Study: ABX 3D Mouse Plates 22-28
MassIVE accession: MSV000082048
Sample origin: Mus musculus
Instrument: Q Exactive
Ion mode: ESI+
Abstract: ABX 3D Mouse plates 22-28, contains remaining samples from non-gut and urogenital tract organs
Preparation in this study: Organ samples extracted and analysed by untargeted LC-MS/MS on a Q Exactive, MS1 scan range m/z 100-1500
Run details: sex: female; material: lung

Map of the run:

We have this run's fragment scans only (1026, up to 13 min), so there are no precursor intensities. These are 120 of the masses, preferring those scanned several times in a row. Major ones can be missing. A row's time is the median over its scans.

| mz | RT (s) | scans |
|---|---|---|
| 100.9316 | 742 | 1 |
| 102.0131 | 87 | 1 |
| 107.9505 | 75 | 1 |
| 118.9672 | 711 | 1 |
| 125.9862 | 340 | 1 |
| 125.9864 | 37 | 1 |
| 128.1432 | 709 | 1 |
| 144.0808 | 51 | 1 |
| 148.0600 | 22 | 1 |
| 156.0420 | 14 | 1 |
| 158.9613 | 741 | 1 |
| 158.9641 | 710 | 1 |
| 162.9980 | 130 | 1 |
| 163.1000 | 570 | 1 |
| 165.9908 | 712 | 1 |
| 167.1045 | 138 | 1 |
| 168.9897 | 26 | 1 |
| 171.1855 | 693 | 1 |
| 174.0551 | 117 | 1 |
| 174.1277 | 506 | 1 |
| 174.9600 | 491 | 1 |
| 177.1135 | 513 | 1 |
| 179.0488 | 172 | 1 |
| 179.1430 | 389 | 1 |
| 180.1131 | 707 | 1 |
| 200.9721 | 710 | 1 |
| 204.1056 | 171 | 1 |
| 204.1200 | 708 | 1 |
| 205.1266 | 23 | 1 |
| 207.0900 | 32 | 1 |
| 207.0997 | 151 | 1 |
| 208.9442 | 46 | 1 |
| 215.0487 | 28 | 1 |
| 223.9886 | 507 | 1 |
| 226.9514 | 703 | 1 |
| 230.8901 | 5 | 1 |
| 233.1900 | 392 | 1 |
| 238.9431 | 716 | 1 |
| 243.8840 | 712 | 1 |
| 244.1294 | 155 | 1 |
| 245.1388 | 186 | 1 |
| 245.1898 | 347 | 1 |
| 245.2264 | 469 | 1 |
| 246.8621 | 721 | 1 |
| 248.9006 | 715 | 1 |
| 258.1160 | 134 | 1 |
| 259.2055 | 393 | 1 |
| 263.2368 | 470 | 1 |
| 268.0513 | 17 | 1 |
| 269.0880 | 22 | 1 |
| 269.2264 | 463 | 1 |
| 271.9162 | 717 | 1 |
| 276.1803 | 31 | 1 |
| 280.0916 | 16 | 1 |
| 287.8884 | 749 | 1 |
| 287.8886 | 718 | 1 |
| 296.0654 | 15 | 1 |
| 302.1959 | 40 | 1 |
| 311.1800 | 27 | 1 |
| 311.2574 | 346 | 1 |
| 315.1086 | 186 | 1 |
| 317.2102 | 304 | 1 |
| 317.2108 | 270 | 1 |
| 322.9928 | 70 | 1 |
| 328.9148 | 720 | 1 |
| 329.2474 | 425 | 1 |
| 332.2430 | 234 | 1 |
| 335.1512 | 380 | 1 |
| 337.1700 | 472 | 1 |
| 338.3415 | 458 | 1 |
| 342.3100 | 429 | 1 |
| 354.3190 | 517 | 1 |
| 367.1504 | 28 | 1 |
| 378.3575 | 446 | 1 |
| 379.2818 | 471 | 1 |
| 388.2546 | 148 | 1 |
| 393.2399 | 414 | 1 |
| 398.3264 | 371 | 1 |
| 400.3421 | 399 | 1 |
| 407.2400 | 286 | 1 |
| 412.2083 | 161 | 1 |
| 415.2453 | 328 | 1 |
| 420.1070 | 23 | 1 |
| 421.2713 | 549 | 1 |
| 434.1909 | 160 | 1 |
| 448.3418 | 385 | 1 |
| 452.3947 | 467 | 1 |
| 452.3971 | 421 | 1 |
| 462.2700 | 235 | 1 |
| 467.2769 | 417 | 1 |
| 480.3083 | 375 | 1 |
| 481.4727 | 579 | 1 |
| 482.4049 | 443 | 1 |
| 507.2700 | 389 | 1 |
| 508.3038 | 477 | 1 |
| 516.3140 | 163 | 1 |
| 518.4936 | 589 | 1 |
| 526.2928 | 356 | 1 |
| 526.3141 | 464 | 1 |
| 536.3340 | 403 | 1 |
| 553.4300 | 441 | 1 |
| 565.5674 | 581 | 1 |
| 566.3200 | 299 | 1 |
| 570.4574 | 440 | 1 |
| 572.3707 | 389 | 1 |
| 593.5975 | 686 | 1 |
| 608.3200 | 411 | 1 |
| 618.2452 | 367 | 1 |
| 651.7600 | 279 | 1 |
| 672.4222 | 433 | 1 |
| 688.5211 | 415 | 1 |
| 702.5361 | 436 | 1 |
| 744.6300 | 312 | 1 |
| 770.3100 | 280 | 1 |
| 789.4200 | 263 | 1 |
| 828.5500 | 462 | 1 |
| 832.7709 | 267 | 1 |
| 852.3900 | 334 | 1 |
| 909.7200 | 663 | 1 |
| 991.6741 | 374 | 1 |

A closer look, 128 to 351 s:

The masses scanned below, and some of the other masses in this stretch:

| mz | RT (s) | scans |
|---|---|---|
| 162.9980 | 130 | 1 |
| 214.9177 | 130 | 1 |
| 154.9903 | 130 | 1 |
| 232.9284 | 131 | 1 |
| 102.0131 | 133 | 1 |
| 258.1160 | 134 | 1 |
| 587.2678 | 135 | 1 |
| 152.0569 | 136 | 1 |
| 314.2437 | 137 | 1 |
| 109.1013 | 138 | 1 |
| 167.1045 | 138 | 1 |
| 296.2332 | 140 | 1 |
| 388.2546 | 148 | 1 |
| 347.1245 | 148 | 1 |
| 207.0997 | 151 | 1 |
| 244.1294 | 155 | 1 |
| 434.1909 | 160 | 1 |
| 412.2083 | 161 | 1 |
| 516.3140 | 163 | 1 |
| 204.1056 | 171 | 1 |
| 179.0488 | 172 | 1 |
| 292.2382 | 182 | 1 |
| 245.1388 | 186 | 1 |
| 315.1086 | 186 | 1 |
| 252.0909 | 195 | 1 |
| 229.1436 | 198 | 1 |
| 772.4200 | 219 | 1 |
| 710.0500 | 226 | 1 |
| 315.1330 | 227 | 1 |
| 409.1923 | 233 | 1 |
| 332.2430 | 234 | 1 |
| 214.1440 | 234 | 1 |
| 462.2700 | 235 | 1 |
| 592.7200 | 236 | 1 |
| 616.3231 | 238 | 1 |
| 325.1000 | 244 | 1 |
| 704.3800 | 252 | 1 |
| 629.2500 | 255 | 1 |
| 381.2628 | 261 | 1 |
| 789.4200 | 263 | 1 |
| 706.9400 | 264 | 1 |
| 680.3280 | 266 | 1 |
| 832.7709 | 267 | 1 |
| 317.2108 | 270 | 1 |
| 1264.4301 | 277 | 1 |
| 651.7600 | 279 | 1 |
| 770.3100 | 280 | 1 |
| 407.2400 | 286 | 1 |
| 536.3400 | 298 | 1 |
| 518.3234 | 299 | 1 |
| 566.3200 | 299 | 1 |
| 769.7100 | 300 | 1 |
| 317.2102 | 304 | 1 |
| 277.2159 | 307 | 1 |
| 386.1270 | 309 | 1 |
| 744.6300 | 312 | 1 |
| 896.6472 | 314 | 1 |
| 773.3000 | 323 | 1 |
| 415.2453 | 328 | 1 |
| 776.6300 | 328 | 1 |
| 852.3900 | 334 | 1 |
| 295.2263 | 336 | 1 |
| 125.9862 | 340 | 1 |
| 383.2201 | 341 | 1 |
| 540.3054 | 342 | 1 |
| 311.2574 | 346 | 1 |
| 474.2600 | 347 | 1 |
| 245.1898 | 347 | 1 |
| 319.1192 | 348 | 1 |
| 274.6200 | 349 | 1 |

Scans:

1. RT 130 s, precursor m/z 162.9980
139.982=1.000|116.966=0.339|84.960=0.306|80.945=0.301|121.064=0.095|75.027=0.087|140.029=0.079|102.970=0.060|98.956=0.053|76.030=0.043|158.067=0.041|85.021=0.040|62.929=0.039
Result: Reads as inorganic or metal-containing ion.

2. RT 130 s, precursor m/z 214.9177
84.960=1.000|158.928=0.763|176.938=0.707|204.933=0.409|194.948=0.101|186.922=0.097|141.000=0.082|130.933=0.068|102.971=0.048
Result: Reads as inorganic or metal-containing ion.

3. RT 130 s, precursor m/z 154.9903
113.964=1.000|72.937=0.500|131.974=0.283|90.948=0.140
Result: Reads as inorganic or metal-containing ion.

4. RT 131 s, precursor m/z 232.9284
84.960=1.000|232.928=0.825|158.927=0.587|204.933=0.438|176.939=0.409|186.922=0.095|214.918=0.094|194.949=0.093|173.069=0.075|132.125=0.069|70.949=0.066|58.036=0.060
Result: Reads as inorganic or metal-containing ion.

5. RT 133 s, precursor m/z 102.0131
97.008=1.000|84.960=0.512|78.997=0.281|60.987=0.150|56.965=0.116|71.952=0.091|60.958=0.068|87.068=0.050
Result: Reads as inorganic or metal-containing ion.

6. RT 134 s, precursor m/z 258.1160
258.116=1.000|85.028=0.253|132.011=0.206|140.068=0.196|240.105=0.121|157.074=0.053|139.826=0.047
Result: Best ion formula, uncertain: C12H20NO3S+. This ion alone may not settle the call.
Peaks: 258.116 C12H20NO3S+ precursor; 240.105 C12H18NO2S+ (loss of H2O); 132.011 C4H6NO2S+; 85.028 C4H5O2+

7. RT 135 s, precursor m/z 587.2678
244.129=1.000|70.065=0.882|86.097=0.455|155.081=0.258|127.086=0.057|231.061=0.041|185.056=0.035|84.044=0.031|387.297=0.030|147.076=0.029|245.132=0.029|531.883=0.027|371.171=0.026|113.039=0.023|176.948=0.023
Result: Best ion formula, uncertain: C24H39N6O11+.
Peaks: 244.129 C10H18N3O4+; 231.061 C8H11N2O6+; 155.081 C7H11N2O2+; 127.086 C6H11N2O+; 86.097 C5H12N+; 70.065 C4H8N+

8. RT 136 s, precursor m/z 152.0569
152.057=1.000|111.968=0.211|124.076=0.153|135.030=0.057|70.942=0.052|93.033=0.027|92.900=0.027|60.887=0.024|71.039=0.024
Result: Composition C5H6N5O+; not identified further. This scan alone may not settle the call.

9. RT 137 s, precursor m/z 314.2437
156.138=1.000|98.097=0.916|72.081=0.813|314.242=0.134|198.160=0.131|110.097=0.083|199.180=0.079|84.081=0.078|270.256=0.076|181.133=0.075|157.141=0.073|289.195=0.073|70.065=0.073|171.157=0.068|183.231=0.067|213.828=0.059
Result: Best ion formula, uncertain: C16H32N3O3+.
Peaks: 314.242 C16H32N3O3+ precursor; 199.180 C11H23N2O+; 198.160 C10H20N3O+; 156.138 C9H18NO+; 110.097 C7H12N+; 98.097 C6H12N+; 84.081 C5H10N+; 72.081 C4H10N+; 70.065 C4H8N+

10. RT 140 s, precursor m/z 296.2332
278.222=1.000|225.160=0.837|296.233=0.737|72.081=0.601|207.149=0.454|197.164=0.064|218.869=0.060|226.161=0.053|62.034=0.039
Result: Best ion formula, uncertain: C16H30N3O2+.
Peaks: 296.233 C16H30N3O2+ precursor; 278.222 C16H28N3O+ (loss of H2O); 225.160 C12H21N2O2+ (loss of C4H9N); 207.149 C12H19N2O+ (loss of C4H11NO); 72.081 C4H10N+

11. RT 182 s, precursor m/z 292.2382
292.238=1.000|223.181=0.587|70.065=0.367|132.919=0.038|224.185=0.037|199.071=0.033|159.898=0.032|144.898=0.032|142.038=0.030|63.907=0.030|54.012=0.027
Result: Ion C17H30N3O+, likely [M+H]+ of C17H29N3O; structure open.
Peaks: 292.238 C17H30N3O+ precursor; 223.181 C13H23N2O+ (loss of C4H7N); 70.065 C4H8N+
Candidates for C17H29N3O [M+H]+, with the chance of each: CC(C)(C)C1CCC(c2nnc(CCNC3CC3)o2)CC1, p=9%; CCCCC1CCC(c2nnc(CCNC3CC3)o2)CC1, p=5%; something else, p=86%

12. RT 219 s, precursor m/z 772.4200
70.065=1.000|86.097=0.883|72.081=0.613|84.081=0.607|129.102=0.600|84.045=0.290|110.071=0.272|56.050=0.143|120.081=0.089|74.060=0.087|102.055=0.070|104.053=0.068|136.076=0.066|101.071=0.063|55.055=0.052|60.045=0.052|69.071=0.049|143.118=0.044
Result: Low-mass fragments fit 136.076 C8H10NO+, 129.102 C6H13N2O+, 120.081 C8H10N+, 110.071 C5H8N3+, 102.055 C4H8NO2+, 101.071 C4H9N2O+, 86.097 C5H12N+, 84.081 C5H10N+, 84.045 C4H6NO+, 74.060 C3H8NO+, 72.081 C4H10N+, 70.065 C4H8N+, 60.045 C2H6NO+, 56.050 C3H6N+, 55.055 C4H7+. Commonly read as 110.071 (histidine immonium), 86.097 (leucine or isoleucine immonium), 84.081 (lysine or pipecolate immonium), though other structures fit. Formula: undetermined. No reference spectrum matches.

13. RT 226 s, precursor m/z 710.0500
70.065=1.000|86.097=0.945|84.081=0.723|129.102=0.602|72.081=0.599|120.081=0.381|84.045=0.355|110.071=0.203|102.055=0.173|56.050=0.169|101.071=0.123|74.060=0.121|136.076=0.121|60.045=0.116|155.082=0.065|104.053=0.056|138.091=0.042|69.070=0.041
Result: Low-mass fragments fit 155.082 C7H11N2O2+, 136.076 C8H10NO+, 129.102 C6H13N2O+, 120.081 C8H10N+, 110.071 C5H8N3+, 102.055 C4H8NO2+, 101.071 C4H9N2O+, 86.097 C5H12N+, 84.081 C5H10N+, 84.045 C4H6NO+, 74.060 C3H8NO+, 72.081 C4H10N+, 70.065 C4H8N+, 60.045 C2H6NO+, 56.050 C3H6N+. Commonly read as 120.081 (phenylalanine immonium), 110.071 (histidine immonium), 86.097 (leucine or isoleucine immonium), though other structures fit. Formula: undetermined. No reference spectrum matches.

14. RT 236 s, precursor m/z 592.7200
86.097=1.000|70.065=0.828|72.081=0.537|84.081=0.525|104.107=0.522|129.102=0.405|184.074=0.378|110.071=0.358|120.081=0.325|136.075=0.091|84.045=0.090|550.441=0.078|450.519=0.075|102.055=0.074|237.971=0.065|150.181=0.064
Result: Low-mass fragments fit 129.102 C6H13N2O+, 120.081 C8H10N+, 110.071 C5H8N3+, 104.107 C5H14NO+, 102.055 C4H8NO2+, 86.097 C5H12N+, 84.081 C5H10N+, 84.045 C4H6NO+, 72.081 C4H10N+, 70.065 C4H8N+. Commonly read as 120.081 (phenylalanine immonium), 110.071 (histidine immonium), 104.107 (choline), though other structures fit. Formula: undetermined. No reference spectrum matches.

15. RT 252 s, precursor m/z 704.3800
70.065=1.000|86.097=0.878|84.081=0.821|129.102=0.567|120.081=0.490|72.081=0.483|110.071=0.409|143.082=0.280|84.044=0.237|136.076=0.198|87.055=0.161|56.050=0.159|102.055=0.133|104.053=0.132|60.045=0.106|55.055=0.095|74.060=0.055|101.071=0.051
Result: Low-mass fragments fit 143.082 C6H11N2O2+, 136.076 C8H10NO+, 129.102 C6H13N2O+, 120.081 C8H10N+, 110.071 C5H8N3+, 102.055 C4H8NO2+, 101.071 C4H9N2O+, 87.055 C3H7N2O+, 86.097 C5H12N+, 84.081 C5H10N+, 84.044 C4H6NO+, 74.060 C3H8NO+, 72.081 C4H10N+, 70.065 C4H8N+, 60.045 C2H6NO+, 56.050 C3H6N+, 55.055 C4H7+. Commonly read as 136.076 (tyrosine immonium), 120.081 (phenylalanine immonium), 110.071 (histidine immonium), though other structures fit. Formula: undetermined. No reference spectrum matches.

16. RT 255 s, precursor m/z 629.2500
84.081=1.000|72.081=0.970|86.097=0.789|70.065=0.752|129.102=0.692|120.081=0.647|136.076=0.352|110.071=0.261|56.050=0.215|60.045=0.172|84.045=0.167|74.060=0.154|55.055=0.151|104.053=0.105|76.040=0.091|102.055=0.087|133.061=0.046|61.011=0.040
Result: Low-mass fragments fit 136.076 C8H10NO+, 129.102 C6H13N2O+, 120.081 C8H10N+, 110.071 C5H8N3+, 102.055 C4H8NO2+, 86.097 C5H12N+, 84.081 C5H10N+, 84.045 C4H6NO+, 76.040 C2H6NO2+, 74.060 C3H8NO+, 72.081 C4H10N+, 70.065 C4H8N+, 60.045 C2H6NO+, 56.050 C3H6N+, 55.055 C4H7+. Commonly read as 136.076 (tyrosine immonium), 120.081 (phenylalanine immonium), 110.071 (histidine immonium), though other structures fit. Formula: undetermined. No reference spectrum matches.

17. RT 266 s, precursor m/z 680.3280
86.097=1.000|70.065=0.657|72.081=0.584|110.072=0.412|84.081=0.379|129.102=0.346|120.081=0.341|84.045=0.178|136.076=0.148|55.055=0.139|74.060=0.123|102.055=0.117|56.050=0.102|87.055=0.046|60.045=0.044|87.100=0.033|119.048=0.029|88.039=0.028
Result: Low-mass fragments fit 136.076 C8H10NO+, 129.102 C6H13N2O+, 120.081 C8H10N+, 110.072 C5H8N3+, 102.055 C4H8NO2+, 86.097 C5H12N+, 84.081 C5H10N+, 84.045 C4H6NO+, 74.060 C3H8NO+, 72.081 C4H10N+, 70.065 C4H8N+, 56.050 C3H6N+, 55.055 C4H7+. Commonly read as 120.081 (phenylalanine immonium), 110.072 (histidine immonium), 86.097 (leucine or isoleucine immonium), though other structures fit. Formula: undetermined. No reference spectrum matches.

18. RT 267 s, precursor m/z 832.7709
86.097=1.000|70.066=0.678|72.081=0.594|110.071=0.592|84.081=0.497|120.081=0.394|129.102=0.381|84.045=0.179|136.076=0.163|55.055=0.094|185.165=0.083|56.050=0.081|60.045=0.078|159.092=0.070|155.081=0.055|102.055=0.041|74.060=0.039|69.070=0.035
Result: Low-mass fragments fit 159.092 C10H11N2+, 136.076 C8H10NO+, 129.102 C6H13N2O+, 120.081 C8H10N+, 110.071 C5H8N3+, 86.097 C5H12N+, 84.081 C5H10N+, 84.045 C4H6NO+, 72.081 C4H10N+, 70.066 C4H8N+, 60.045 C2H6NO+, 56.050 C3H6N+, 55.055 C4H7+. Commonly read as 136.076 (tyrosine immonium), 120.081 (phenylalanine immonium), 110.071 (histidine immonium), though other structures fit. Formula: undetermined. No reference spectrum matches.

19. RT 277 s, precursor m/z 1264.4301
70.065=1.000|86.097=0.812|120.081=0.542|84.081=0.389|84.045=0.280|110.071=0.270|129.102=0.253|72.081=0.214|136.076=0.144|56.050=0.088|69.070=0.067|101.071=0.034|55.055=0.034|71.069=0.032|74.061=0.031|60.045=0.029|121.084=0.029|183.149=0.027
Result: Low-mass fragments fit 136.076 C8H10NO+, 129.102 C6H13N2O+, 120.081 C8H10N+, 110.071 C5H8N3+, 86.097 C5H12N+, 84.081 C5H10N+, 84.045 C4H6NO+, 72.081 C4H10N+, 70.065 C4H8N+, 69.070 C5H9+, 56.050 C3H6N+. Commonly read as 120.081 (phenylalanine immonium), 110.071 (histidine immonium), 86.097 (leucine or isoleucine immonium), though other structures fit. Formula: undetermined. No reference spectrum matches.

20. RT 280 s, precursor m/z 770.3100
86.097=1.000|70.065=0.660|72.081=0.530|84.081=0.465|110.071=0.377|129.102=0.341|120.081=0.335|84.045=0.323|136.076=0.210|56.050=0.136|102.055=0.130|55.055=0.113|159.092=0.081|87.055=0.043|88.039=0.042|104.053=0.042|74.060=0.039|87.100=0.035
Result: Low-mass fragments fit 159.092 C10H11N2+, 136.076 C8H10NO+, 129.102 C6H13N2O+, 120.081 C8H10N+, 110.071 C5H8N3+, 102.055 C4H8NO2+, 86.097 C5H12N+, 84.081 C5H10N+, 84.045 C4H6NO+, 72.081 C4H10N+, 70.065 C4H8N+, 56.050 C3H6N+, 55.055 C4H7+. Commonly read as 136.076 (tyrosine immonium), 120.081 (phenylalanine immonium), 110.071 (histidine immonium), though other structures fit. Formula: undetermined. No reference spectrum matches.

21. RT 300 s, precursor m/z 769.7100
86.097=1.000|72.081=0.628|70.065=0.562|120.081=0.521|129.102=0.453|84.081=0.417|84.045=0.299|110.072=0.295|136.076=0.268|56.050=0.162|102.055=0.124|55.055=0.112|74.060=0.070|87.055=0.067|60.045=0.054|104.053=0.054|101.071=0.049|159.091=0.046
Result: Low-mass fragments fit 136.076 C8H10NO+, 129.102 C6H13N2O+, 120.081 C8H10N+, 110.072 C5H8N3+, 102.055 C4H8NO2+, 87.055 C3H7N2O+, 86.097 C5H12N+, 84.081 C5H10N+, 84.045 C4H6NO+, 74.060 C3H8NO+, 72.081 C4H10N+, 70.065 C4H8N+, 60.045 C2H6NO+, 56.050 C3H6N+, 55.055 C4H7+. Commonly read as 136.076 (tyrosine immonium), 120.081 (phenylalanine immonium), 110.072 (histidine immonium), though other structures fit. Formula: undetermined. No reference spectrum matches.

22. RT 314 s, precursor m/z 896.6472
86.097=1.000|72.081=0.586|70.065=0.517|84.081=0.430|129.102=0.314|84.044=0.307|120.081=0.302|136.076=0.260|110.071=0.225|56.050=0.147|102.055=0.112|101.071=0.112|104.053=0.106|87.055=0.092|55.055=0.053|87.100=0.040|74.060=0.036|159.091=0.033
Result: Low-mass fragments fit 136.076 C8H10NO+, 129.102 C6H13N2O+, 120.081 C8H10N+, 110.071 C5H8N3+, 102.055 C4H8NO2+, 101.071 C4H9N2O+, 87.055 C3H7N2O+, 86.097 C5H12N+, 84.081 C5H10N+, 84.044 C4H6NO+, 72.081 C4H10N+, 70.065 C4H8N+, 56.050 C3H6N+, 55.055 C4H7+. Commonly read as 136.076 (tyrosine immonium), 120.081 (phenylalanine immonium), 110.071 (histidine immonium), though other structures fit. Formula: undetermined. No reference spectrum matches.

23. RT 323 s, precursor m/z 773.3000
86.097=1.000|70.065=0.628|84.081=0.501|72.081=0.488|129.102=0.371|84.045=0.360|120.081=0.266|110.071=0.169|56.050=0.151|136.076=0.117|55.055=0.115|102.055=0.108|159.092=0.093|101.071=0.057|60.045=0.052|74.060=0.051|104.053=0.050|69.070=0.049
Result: Low-mass fragments fit 159.092 C10H11N2+, 136.076 C8H10NO+, 129.102 C6H13N2O+, 120.081 C8H10N+, 110.071 C5H8N3+, 102.055 C4H8NO2+, 101.071 C4H9N2O+, 86.097 C5H12N+, 84.081 C5H10N+, 84.045 C4H6NO+, 74.060 C3H8NO+, 72.081 C4H10N+, 70.065 C4H8N+, 60.045 C2H6NO+, 56.050 C3H6N+, 55.055 C4H7+. Commonly read as 120.081 (phenylalanine immonium), 110.071 (histidine immonium), 86.097 (leucine or isoleucine immonium), though other structures fit. Formula: undetermined. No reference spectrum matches.

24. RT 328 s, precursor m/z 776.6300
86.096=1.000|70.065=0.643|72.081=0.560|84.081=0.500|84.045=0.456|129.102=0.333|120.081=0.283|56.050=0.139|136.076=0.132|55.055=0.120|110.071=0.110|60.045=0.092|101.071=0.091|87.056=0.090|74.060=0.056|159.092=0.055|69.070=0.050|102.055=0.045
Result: Low-mass fragments fit 159.092 C10H11N2+, 136.076 C8H10NO+, 129.102 C6H13N2O+, 120.081 C8H10N+, 110.071 C5H8N3+, 101.071 C4H9N2O+, 87.056 C3H7N2O+, 86.096 C5H12N+, 84.081 C5H10N+, 84.045 C4H6NO+, 74.060 C3H8NO+, 72.081 C4H10N+, 70.065 C4H8N+, 69.070 C5H9+, 60.045 C2H6NO+, 56.050 C3H6N+, 55.055 C4H7+. Commonly read as 120.081 (phenylalanine immonium), 86.096 (leucine or isoleucine immonium), 84.081 (lysine or pipecolate immonium), though other structures fit. Formula: undetermined. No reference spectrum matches.

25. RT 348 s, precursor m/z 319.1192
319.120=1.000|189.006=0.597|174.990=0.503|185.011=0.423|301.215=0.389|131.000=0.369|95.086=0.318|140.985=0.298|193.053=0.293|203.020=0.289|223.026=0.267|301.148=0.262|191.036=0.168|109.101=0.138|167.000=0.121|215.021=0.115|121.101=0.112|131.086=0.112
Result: Low-mass fragments fit 131.086 C10H11+, 121.101 C9H13+, 109.101 C8H13+, 95.086 C7H11+. Formula: undetermined. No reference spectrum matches.

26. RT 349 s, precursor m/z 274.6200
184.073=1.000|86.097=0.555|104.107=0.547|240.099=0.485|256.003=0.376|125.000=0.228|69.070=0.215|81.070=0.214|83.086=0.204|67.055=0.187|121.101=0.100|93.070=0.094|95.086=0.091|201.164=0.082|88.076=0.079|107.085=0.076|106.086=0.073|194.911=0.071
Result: Low-mass fragments fit 69.070 C5H9+, 67.055 C5H7+. Formula: undetermined. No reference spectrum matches.

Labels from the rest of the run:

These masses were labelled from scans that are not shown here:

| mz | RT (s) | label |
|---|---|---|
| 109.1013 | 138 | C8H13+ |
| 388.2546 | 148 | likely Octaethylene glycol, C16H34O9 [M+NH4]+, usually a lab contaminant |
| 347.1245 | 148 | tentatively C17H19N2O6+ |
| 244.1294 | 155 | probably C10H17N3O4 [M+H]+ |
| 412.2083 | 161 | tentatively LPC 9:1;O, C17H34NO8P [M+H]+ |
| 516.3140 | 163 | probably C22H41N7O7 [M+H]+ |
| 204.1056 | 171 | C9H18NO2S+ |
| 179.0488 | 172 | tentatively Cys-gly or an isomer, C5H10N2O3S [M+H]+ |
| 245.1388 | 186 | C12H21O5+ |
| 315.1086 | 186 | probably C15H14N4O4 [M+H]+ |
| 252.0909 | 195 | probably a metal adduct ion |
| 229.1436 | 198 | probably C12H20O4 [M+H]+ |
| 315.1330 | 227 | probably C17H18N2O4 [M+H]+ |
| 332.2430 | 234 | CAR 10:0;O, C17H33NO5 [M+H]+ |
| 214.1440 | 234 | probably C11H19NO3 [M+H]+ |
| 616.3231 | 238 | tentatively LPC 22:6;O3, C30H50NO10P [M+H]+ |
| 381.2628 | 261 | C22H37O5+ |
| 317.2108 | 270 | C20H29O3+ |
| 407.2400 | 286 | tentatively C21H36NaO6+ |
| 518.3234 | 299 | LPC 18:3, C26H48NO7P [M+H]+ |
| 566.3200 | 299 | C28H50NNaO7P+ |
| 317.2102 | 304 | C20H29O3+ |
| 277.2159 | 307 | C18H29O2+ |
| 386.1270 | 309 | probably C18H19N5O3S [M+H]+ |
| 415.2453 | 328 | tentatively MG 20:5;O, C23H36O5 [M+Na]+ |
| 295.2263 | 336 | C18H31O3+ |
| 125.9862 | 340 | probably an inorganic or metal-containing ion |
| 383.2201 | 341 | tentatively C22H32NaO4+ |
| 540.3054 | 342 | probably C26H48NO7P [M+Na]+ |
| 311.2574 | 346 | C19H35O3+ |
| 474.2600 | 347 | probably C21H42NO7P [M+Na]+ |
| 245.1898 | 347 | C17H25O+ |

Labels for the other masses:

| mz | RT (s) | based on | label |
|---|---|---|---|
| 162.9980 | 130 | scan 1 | probably an inorganic or metal-containing ion |
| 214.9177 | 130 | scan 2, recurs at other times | probably an inorganic or metal-containing ion (perhaps background, or a peak's tail) |
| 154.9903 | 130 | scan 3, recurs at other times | probably an inorganic or metal-containing ion (perhaps background, or a peak's tail) |
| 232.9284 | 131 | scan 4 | probably an inorganic or metal-containing ion |
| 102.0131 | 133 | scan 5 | probably an inorganic or metal-containing ion |
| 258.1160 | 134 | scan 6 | tentatively C12H20NO3S+ |
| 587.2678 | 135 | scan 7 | tentatively C24H39N6O11+ |
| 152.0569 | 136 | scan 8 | probably C5H6N5O+ |
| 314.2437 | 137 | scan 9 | tentatively C16H32N3O3+ |
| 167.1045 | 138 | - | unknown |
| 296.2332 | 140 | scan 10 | tentatively C16H30N3O2+ |
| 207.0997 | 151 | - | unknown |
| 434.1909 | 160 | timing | probably [M+Na]+ of the molecule that gives 412.2083 (tentatively LPC 9:1;O) |
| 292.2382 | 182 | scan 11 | probably C17H29N3O [M+H]+ |
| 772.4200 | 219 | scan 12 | unknown |
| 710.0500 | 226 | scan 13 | unknown |
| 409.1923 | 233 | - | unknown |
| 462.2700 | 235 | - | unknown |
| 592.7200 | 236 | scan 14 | unknown |
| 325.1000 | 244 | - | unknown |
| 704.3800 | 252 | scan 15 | unknown |
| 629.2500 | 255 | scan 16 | unknown |
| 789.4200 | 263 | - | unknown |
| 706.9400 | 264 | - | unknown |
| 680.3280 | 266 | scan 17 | unknown |
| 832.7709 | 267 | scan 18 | unknown |
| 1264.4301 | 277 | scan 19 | unknown |
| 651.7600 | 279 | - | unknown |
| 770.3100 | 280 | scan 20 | unknown |
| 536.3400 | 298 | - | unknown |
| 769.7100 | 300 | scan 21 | unknown |
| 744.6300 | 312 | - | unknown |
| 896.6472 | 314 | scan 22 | unknown |
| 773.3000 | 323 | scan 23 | unknown |
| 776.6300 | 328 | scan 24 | unknown |
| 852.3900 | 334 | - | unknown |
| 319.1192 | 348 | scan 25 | unknown |
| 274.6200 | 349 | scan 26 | unknown |

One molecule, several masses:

- At 161 s, 2 masses probably come from one molecule, tentatively LPC 9:1;O (C17H34NO8P): 412.2083 [M+H]+ and 434.1909 [M+Na]+.